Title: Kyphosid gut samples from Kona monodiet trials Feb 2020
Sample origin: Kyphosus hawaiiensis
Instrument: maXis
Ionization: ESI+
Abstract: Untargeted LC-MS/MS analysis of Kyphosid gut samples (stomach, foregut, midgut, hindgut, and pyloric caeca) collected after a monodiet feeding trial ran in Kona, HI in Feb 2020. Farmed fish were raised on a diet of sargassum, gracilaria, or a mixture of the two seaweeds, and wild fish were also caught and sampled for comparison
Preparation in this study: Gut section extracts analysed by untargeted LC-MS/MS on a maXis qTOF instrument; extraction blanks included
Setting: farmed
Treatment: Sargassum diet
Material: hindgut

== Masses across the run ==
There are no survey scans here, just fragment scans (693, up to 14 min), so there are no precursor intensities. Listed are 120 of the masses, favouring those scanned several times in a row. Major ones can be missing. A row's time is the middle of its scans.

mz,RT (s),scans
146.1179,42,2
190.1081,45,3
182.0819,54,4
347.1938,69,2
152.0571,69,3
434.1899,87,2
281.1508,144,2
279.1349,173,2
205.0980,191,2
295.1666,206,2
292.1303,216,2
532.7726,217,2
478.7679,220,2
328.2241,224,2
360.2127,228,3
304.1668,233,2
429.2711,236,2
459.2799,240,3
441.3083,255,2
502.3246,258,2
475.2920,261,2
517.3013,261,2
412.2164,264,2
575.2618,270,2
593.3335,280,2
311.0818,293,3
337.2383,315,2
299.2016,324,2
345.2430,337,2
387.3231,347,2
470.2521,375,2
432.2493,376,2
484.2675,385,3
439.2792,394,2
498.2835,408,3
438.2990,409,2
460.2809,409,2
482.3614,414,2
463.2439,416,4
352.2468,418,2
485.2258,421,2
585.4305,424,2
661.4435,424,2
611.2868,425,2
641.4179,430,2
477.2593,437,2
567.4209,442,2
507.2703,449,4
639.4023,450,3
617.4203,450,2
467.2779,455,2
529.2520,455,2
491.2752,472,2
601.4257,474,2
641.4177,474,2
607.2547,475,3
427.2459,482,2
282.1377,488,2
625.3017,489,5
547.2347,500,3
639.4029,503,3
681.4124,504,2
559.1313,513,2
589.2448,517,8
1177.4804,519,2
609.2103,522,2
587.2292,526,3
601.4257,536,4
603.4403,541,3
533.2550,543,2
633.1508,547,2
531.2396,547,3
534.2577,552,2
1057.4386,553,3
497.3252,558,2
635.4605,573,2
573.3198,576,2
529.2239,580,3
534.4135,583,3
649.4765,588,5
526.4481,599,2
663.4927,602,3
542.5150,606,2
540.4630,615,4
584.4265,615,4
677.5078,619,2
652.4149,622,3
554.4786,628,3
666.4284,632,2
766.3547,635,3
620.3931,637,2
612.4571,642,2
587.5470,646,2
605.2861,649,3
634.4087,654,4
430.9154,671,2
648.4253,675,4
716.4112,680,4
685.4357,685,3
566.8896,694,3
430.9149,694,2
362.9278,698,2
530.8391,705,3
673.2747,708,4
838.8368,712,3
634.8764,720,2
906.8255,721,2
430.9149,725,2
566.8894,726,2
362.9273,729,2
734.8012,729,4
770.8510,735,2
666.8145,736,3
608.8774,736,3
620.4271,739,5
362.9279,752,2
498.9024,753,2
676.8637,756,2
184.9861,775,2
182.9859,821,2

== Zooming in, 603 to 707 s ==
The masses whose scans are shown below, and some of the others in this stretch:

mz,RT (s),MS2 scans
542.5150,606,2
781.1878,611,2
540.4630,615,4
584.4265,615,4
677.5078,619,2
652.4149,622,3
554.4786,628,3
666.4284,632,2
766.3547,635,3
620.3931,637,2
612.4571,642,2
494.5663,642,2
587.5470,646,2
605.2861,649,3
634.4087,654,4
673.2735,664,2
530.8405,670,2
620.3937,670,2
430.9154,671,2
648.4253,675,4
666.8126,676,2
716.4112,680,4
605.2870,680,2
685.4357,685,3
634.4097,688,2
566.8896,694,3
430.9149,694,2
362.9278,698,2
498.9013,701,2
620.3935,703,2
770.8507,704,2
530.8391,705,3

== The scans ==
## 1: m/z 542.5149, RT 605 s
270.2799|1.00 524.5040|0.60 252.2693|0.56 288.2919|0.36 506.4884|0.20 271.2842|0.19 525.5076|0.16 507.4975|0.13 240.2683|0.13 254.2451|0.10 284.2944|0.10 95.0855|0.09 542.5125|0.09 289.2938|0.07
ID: C33H68NO4+; most likely C33H67NO4 as [M+H]+. No structure assigned. Class: Sphingolipids.

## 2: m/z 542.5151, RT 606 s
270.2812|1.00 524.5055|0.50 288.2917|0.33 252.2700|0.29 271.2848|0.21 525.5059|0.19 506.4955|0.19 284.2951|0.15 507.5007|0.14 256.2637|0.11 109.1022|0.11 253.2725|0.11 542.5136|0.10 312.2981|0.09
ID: Composition C33H68NO4+; not identified further. This scan alone may not settle the call.

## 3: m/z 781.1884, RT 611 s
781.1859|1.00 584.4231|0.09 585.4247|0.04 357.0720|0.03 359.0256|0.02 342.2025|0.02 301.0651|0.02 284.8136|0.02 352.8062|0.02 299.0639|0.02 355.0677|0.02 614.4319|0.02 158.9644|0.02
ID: Likely siloxane background ion. This scan alone may not settle the call.

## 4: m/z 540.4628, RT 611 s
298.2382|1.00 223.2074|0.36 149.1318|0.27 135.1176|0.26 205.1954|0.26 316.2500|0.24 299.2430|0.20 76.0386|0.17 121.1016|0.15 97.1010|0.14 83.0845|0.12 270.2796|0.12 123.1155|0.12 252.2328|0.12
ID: C32H62NO5+; most likely C32H61NO5 as [M+H]+. No structure assigned.
Structure candidates for C32H61NO5 [M+H]+, most likely first:
  CC(C)CCCCCCCCCCCC(=O)OC(CCCCCCCCCC(C)C)CC(=O)NCC(=O)O (0.47)
  2-(8-pentadecanoyloxypentadecanoylamino)acetic acid, CCCCCCCCCCCCCCC(=O)OC(CCCCCCC)CCCCCCC(=O)NCC(=O)O (0.19)
  none of these (0.34)

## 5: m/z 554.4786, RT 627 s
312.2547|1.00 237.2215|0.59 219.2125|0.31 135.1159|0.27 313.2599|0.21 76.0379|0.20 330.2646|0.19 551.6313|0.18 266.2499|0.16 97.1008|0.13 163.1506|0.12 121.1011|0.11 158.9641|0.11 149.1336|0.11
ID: Assigned product ions: 312.2547 C18H34NO3+, 237.2215 C16H29O+, 135.1159 C10H15+. Tentatively CC(C)CCCCCCCCCCCC(=O)OC(CCCCCCCCCCC(C)C)CC(=O)NCC(=O)O or a related isomer (C33H63NO5, [M+H]+). Class: Carboxylic acids and derivatives.
Structure candidates for C33H63NO5 [M+H]+, most likely first:
  CC(C)CCCCCCCCCCCC(=O)OC(CCCCCCCCCCC(C)C)CC(=O)NCC(=O)O (0.11)
  Topostin B-553, CCCCCCCCCCCCCC(CC(=O)NCC(=O)O)OC(=O)CCCCCCCCCCCC(C)C (0.08)
  none of these (0.81)

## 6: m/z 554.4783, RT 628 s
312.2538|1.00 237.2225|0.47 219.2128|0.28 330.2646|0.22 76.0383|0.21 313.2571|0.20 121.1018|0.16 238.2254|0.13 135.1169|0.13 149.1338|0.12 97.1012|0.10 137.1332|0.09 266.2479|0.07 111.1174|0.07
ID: Assigned ions: 312.2538 C18H34NO3+, 237.2225 C16H29O+. Tentatively CC(C)CCCCCCCCCCCC(=O)OC(CCCCCCCCCCC(C)C)CC(=O)NCC(=O)O or a related isomer (C33H63NO5, [M+H]+). Class: Carboxylic acids and derivatives.
Structure candidates for C33H63NO5 [M+H]+, most likely first:
  CC(C)CCCCCCCCCCCC(=O)OC(CCCCCCCCCCC(C)C)CC(=O)NCC(=O)O (0.11)
  Topostin B-553, CCCCCCCCCCCCCC(CC(=O)NCC(=O)O)OC(=O)CCCCCCCCCCCC(C)C (0.08)
  none of these (0.81)

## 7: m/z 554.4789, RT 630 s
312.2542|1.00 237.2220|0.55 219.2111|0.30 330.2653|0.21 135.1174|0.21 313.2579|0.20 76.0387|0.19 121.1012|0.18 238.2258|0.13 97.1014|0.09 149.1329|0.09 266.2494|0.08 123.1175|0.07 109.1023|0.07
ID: Peaks explained: 330.2653 C18H36NO4+, 312.2542 C18H34NO3+, 237.2220 C16H29O+, 219.2111 C16H27+. Tentatively CC(C)CCCCCCCCCCCC(=O)OC(CCCCCCCCCCC(C)C)CC(=O)NCC(=O)O or a related isomer (C33H63NO5, [M+H]+). Class: Carboxylic acids and derivatives.
Structure candidates for C33H63NO5 [M+H]+, most likely first:
  CC(C)CCCCCCCCCCCC(=O)OC(CCCCCCCCCCC(C)C)CC(=O)NCC(=O)O (0.11)
  Topostin B-553, CCCCCCCCCCCCCC(CC(=O)NCC(=O)O)OC(=O)CCCCCCCCCCCC(C)C (0.08)
  none of these (0.81)

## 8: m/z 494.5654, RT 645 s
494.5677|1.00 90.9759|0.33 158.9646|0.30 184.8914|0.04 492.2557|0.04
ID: Likely inorganic or metal-containing ion.

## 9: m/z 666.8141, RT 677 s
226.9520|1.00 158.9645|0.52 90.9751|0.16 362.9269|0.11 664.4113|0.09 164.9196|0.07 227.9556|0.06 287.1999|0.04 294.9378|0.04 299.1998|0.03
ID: Likely inorganic or metal-containing ion.

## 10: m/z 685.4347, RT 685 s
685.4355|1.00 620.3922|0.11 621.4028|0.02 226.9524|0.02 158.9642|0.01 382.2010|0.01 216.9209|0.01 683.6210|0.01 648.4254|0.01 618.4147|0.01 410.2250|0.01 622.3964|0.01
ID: Tentative composition C42H63NaO4P+. Another ion of the same compound would help confirm this.

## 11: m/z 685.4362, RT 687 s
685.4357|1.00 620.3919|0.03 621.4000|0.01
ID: Composition C42H63NaO4P+; not identified further. Another ion of the same compound would help confirm this.

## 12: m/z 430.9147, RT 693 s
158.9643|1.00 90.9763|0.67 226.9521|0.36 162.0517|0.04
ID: Likely salt cluster ion.

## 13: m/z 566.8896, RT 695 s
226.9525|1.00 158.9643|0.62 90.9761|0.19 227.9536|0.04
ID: Likely salt cluster ion.

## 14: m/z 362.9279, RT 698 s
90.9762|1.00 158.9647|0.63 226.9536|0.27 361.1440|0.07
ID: Likely salt cluster ion.

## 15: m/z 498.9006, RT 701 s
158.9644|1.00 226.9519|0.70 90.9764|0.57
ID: Likely salt cluster ion.

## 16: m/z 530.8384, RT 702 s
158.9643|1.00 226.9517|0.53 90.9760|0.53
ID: Likely salt cluster ion: C5H9O12Cl2Na7K+.

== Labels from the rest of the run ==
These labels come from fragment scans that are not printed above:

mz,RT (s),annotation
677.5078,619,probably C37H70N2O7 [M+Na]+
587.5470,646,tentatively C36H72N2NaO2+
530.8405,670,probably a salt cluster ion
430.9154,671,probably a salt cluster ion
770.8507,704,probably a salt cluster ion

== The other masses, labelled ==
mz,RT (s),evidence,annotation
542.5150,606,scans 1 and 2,probably C33H67NO4 [M+H]+
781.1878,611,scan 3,probably a siloxane background ion
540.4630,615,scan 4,probably C32H61NO5 [M+H]+
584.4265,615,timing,probably [M+2Na-H]+ of the molecule that gives 540.4630 (C32H61NO5)
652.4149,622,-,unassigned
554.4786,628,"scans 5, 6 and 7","tentatively CC(C)CCCCCCCCCCCC(=O)OC(CCCCCCCCCCC(C)C)CC(=O)NCC(=O)O or an isomer, C33H63NO5 [M+H]+"
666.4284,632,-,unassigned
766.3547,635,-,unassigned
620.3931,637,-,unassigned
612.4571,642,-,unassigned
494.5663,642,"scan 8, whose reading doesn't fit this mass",unassigned
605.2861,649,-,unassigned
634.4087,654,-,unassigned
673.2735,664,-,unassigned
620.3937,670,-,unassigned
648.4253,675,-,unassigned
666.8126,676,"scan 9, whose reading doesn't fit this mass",unassigned
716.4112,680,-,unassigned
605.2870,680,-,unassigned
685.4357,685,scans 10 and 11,tentatively C42H63NaO4P+
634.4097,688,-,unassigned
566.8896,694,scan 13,probably a salt cluster ion
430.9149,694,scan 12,probably a salt cluster ion
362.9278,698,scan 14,probably a salt cluster ion
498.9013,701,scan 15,probably a salt cluster ion
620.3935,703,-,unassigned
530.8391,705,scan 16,probably a salt cluster ion

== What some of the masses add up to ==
- At 615 s, 2 masses probably come from one molecule, C32H61NO5: 540.4630 [M+H]+ and 584.4265 [M+2Na-H]+.